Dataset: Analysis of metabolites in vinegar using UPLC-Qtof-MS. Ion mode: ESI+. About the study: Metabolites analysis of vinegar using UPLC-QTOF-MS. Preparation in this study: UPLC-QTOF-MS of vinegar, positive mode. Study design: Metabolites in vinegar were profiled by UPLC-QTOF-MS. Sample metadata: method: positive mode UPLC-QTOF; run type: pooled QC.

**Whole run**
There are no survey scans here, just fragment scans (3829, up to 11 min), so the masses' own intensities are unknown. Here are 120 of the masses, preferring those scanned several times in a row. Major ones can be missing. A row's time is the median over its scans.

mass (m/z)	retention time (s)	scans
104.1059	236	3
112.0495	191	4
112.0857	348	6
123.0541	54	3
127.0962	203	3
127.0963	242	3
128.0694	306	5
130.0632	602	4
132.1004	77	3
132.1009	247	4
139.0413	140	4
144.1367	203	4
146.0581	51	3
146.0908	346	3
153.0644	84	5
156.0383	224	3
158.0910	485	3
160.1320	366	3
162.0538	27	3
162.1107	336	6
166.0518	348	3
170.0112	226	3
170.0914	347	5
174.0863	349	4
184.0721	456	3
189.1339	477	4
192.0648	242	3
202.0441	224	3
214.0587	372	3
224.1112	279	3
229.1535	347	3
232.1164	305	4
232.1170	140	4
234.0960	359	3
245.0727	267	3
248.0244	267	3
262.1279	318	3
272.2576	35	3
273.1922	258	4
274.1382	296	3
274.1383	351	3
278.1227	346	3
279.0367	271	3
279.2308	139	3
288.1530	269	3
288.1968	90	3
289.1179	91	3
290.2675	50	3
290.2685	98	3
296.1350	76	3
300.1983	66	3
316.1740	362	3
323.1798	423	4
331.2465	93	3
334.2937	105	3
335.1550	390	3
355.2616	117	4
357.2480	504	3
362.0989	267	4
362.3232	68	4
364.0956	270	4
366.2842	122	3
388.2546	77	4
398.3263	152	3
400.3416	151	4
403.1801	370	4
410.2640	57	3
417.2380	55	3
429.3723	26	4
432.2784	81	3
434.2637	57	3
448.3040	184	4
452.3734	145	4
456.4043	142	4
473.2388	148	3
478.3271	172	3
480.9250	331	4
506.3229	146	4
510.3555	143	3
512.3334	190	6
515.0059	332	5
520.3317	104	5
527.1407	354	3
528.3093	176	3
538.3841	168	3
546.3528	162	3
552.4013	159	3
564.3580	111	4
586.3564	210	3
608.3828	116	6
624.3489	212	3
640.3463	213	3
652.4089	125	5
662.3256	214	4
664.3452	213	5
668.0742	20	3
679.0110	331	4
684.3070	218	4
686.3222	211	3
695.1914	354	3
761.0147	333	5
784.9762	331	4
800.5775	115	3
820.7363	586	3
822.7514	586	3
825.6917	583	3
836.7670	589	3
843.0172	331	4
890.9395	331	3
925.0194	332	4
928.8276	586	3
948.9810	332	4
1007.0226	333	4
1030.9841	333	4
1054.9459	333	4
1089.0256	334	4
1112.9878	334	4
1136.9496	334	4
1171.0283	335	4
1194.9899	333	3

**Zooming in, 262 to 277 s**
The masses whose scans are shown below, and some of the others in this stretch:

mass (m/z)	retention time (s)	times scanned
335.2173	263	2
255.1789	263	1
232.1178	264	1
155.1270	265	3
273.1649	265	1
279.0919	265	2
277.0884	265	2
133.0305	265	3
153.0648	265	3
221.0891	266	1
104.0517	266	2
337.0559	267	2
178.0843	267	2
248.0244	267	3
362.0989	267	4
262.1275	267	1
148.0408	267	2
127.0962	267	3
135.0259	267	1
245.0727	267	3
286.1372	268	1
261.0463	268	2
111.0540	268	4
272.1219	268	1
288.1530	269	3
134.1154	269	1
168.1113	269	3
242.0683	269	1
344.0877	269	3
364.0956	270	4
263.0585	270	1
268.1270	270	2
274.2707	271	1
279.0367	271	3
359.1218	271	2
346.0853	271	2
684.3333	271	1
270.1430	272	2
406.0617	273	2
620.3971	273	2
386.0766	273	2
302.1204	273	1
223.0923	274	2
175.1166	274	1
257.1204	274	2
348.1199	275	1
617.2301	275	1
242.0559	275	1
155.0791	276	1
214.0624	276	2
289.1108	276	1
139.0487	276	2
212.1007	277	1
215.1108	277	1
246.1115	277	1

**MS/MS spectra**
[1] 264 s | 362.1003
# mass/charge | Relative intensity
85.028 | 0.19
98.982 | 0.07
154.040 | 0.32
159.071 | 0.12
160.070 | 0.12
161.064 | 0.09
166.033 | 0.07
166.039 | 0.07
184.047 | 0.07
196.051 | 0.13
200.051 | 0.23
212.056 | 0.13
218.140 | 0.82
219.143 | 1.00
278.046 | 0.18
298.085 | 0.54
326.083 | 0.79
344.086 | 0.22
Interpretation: Precursor loses CH2O2 + H2O to 298.085, C6H10O5 to 200.051. Ion formula C15H21ClNO7+; adduct and structure open. This scan alone may not settle the call.

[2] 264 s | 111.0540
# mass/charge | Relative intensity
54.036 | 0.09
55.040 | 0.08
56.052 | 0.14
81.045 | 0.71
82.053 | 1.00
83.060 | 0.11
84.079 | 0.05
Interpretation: Ion C5H7N2O+, likely [M+H]+ of C5H6N2O; structure open. Class: Azoles.
Structure candidates for C5H6N2O [M+H]+, most likely first: Imidazole-4-acetaldehyde, O=CCc1c[nH]cn1: 0.49; something else: 0.51

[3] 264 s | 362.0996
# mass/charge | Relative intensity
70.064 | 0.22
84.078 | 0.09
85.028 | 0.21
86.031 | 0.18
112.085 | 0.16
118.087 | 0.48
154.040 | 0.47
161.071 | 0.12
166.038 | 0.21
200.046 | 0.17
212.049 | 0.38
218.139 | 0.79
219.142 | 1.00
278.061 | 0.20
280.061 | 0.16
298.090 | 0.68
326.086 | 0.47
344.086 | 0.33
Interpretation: Precursor loses C6H10O5 to 200.046. Ion formula C15H21ClNO7+; adduct and structure open. This scan alone may not settle the call.

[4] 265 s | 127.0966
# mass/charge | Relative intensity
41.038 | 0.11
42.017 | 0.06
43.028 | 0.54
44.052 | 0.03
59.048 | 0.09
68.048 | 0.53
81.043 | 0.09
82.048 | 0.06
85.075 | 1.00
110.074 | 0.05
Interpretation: Ion C5H11N4+, likely [M+H]+ of C5H10N4; structure open. Class: Organonitrogen compounds.
Structure candidates for C5H10N4 [M+H]+, most likely first: 2-(3-cyanopropyl)guanidine, N#CCCCN=C(N)N: 0.37; CC1CC=NN1C(=N)N (in silico): 0.03; something else: 0.60

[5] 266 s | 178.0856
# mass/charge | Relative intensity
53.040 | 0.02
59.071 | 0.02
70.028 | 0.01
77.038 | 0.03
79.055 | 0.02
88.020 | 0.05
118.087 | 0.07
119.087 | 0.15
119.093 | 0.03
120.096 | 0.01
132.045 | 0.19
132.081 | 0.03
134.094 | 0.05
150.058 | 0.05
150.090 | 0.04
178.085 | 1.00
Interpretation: Ion formula C10H12NO2+; adduct and structure open.

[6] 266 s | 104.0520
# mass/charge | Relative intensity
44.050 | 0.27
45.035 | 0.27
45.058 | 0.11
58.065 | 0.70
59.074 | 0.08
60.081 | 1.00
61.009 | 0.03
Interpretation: Ion C4H10NS+, likely [M+H]+ of C4H9NS; structure open.
Structure candidates for C4H9NS [M+H]+, most likely first: Thiomorpholine, C1CSCCN1: 0.32; 2-methyl-1,3-thiazolidine, CC1NCCS1: 0.05; something else: 0.63

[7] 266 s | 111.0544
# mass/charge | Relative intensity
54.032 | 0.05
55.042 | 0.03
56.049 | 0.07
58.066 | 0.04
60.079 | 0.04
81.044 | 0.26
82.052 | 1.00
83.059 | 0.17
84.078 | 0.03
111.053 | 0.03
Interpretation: Ion C5H7N2O+, likely [M+H]+ of C5H6N2O; structure open. Class: Azoles.
Structure candidates for C5H6N2O [M+H]+, most likely first: Imidazole-4-acetaldehyde, O=CCc1c[nH]cn1: 0.49; something else: 0.51

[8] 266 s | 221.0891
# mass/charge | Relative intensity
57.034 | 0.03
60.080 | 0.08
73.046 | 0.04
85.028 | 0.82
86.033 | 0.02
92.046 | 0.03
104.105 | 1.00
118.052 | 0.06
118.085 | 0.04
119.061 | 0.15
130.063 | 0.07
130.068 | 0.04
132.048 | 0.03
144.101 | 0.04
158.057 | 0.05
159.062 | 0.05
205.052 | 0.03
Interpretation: Fragments with one fitting formula: 60.080 C3H10N+.

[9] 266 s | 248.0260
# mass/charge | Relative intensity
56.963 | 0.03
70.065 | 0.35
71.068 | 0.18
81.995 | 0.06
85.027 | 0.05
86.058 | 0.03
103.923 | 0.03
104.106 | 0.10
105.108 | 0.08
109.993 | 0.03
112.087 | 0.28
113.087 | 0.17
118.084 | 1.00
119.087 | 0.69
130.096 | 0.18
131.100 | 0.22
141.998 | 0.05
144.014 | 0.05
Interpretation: No confident match or formula.

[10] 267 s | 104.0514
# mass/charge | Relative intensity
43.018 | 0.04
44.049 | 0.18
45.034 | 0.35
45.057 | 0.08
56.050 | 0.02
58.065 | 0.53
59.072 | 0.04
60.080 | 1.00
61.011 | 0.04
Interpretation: Ion C4H10NS+, likely [M+H]+ of C4H9NS; structure open.
Structure candidates for C4H9NS [M+H]+, most likely first: Thiomorpholine, C1CSCCN1: 0.32; 2-methyl-1,3-thiazolidine, CC1NCCS1: 0.05; something else: 0.63

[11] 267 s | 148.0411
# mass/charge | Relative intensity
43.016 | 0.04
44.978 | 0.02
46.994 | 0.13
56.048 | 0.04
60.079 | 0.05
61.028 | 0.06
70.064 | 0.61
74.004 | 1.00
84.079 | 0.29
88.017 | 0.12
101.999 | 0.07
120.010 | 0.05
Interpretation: Ion C5H10NO2S+, likely [M+H]+ of C5H9NO2S; structure open. Class: Carboxylic acids and derivatives.

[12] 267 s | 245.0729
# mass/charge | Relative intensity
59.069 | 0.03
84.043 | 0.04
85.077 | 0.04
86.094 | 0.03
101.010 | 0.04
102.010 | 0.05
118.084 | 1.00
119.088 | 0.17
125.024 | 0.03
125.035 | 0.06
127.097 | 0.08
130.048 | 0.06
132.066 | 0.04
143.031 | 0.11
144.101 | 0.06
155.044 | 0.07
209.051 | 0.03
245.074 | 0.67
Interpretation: Ion formula C7H14N2NaO6+; adduct and structure open. This ion alone may not settle the call.

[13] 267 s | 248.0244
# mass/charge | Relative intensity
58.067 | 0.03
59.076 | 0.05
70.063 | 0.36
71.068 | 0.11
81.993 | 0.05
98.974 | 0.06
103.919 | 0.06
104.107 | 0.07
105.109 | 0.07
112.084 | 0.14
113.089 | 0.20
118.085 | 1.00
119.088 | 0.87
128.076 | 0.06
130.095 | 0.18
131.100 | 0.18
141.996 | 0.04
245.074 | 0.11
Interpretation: No annotation.

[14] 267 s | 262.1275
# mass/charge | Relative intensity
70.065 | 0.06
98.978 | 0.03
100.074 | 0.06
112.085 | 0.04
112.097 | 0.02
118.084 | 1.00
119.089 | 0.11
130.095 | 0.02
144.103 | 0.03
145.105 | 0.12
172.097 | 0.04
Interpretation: Best ion formula, uncertain: C11H20NO6+.

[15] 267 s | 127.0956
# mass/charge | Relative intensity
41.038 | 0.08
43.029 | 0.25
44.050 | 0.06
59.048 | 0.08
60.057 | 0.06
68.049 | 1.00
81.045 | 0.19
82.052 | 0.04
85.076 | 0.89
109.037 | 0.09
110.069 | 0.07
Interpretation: Ion C5H11N4+, likely [M+H]+ of C5H10N4; structure open. Class: Organonitrogen compounds.
Structure candidates for C5H10N4 [M+H]+, most likely first: 2-(3-cyanopropyl)guanidine, N#CCCCN=C(N)N: 0.37; CC1CC=NN1C(=N)N (in silico): 0.03; something else: 0.60

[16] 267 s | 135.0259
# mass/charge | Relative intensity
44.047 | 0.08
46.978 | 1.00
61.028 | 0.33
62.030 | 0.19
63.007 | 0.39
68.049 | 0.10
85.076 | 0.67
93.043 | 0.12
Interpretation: No annotation.

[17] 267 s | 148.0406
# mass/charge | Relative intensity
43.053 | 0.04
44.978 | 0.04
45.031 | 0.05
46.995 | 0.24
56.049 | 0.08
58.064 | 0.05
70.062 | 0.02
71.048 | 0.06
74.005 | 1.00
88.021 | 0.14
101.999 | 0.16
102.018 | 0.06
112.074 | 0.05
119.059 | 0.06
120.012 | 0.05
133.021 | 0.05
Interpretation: Ion C5H10NO2S+, likely [M+H]+ of C5H9NO2S; structure open. Class: Carboxylic acids and derivatives.

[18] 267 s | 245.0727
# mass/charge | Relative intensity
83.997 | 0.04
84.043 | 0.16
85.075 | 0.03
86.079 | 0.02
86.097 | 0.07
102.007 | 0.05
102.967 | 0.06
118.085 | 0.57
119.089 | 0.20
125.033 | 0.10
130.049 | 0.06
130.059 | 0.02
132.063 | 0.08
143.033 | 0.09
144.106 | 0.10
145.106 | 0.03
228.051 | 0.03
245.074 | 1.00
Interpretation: Ion C7H14N2NaO6+, likely [M+Na]+ of C7H14N2O6; structure open. Class: Organooxygen compounds. This ion alone may not settle the call.

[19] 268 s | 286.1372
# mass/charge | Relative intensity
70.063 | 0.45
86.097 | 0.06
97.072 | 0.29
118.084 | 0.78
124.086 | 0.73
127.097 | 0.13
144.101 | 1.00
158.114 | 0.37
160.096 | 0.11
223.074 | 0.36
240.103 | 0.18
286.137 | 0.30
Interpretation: Precursor loses C6H10O5 to 124.086. Fragments with one fitting formula: 118.084 C5H12NO2+, 86.097 C5H12N+, 70.063 C4H8N+. Tentative formulas, best first: C12H20N3O5+, score 0.19.

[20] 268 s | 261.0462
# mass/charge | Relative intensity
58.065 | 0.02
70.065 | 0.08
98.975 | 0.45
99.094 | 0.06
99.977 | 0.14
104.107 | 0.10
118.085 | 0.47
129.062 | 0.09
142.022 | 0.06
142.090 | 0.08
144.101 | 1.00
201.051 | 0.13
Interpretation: Elutes with scan 18, and the two masses fit one molecule, C7H14N2O6, as [M+Na]+ there and [M+K]+ here. That would make the ion C7H14KN2O6+.

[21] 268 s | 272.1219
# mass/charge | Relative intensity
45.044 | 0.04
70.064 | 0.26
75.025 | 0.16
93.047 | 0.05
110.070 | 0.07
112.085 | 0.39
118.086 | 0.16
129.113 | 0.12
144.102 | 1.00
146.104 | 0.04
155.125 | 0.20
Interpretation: Fragments with one fitting formula: 118.086 C5H12NO2+, 70.064 C4H8N+. Tentative formulas, best first: C11H18N3O5+, score 0.28.

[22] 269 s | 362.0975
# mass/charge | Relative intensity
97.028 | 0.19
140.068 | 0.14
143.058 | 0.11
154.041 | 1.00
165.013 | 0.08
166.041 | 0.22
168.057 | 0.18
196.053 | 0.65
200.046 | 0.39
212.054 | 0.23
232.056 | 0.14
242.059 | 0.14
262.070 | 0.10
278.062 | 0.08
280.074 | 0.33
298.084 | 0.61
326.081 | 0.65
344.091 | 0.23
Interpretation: Ion C15H21ClNO7+, likely [M+H]+ of C15H20ClNO7; structure open.
Structure candidates for C15H20ClNO7 [M+H]+, most likely first: O=C(O)C(Cc1ccc(Cl)cc1)NCC1(O)OC(CO)C(O)C1O (in silico): 0.06; O=C(O)C(Cc1ccc(Cl)cc1)NCC1(O)OCC(O)C(O)C1O (in silico): 0.04; something else: 0.90

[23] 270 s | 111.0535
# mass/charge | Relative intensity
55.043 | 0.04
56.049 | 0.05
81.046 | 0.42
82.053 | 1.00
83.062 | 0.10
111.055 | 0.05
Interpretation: Ion C5H7N2O+, likely [M+H]+ of C5H6N2O; structure open. Class: Azoles.
Structure candidates for C5H6N2O [M+H]+, most likely first: Imidazole-4-acetaldehyde, O=CCc1c[nH]cn1: 0.49; something else: 0.51

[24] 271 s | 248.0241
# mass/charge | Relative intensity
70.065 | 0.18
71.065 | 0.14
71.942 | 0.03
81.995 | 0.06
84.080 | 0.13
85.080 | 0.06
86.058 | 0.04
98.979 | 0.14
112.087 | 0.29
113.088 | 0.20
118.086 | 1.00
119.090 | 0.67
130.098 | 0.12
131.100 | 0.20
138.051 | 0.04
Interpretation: Fragments with one fitting formula: 70.065 C4H8N+.

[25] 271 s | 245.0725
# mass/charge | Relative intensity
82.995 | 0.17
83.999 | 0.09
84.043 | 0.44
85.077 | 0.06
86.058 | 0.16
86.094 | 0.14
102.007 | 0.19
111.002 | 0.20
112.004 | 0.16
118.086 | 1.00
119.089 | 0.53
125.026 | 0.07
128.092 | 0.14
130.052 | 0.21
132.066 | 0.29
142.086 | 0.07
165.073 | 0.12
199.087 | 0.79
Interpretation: Ion C7H14N2NaO6+, likely [M+Na]+ of C7H14N2O6; structure open. Class: Organooxygen compounds. This ion alone may not settle the call.

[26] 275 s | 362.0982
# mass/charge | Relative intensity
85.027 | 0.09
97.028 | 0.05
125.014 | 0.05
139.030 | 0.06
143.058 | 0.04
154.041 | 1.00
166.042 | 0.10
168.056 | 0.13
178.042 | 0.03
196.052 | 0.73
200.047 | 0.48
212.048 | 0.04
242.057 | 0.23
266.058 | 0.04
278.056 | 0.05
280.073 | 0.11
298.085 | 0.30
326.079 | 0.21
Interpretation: Ion C15H21ClNO7+, likely [M+H]+ of C15H20ClNO7; structure open. Class: Carboxylic acids and derivatives.
Structure candidates for C15H20ClNO7 [M+H]+, most likely first: O=C(O)C(Cc1ccc(Cl)cc1)NCC1(O)OC(CO)C(O)C1O (in silico): 0.06; O=C(O)C(Cc1ccc(Cl)cc1)NCC1(O)OCC(O)C(O)C1O (in silico): 0.04; something else: 0.90

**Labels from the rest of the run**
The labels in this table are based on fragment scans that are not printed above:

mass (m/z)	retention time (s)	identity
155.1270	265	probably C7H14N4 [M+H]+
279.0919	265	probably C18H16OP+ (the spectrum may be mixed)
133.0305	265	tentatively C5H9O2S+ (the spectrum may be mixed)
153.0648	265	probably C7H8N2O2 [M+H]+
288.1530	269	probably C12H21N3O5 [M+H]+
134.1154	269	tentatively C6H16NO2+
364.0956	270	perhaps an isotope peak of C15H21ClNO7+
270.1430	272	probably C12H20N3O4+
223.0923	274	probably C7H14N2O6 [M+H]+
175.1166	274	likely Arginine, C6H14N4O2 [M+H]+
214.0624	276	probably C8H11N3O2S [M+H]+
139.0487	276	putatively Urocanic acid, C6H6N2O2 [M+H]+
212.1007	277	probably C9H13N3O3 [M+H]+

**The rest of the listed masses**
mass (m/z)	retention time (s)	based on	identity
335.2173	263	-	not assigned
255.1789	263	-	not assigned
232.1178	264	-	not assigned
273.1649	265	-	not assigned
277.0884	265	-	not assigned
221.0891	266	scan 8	not assigned
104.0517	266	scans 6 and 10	probably C4H9NS [M+H]+
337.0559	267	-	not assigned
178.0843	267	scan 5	C10H12NO2+
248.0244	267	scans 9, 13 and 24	not assigned
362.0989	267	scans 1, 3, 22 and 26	probably C15H20ClNO7 [M+H]+
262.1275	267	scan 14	tentatively C11H20NO6+
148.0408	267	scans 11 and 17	probably C5H9NO2S [M+H]+
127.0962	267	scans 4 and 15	probably C5H10N4 [M+H]+
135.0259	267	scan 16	not assigned
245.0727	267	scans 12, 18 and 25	probably C7H14N2O6 [M+Na]+
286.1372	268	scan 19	not assigned
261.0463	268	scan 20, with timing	probably [M+K]+ of the molecule that gives 245.0727 (C7H14N2O6)
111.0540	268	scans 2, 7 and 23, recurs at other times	probably C5H6N2O [M+H]+ (perhaps background, or a peak's tail)
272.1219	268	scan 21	not assigned
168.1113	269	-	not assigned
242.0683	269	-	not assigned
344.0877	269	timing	probably [M+H-H2O]+ of the molecule that gives 362.0989 (C15H20ClNO7)
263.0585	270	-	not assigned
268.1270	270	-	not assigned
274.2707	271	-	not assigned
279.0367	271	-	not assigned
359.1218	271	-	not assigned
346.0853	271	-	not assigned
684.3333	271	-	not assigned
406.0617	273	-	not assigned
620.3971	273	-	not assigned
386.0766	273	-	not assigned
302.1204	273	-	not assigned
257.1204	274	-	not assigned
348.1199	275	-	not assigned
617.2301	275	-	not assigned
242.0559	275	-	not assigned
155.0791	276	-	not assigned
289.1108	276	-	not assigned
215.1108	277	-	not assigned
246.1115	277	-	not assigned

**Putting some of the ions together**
- At 267 s, 2 masses probably come from one molecule, C15H20ClNO7: 362.0989 [M+H]+ and 344.0877 [M+H-H2O]+.
- At 267 s, 2 masses probably come from one molecule, C7H14N2O6: 245.0727 [M+Na]+ and 261.0463 [M+K]+.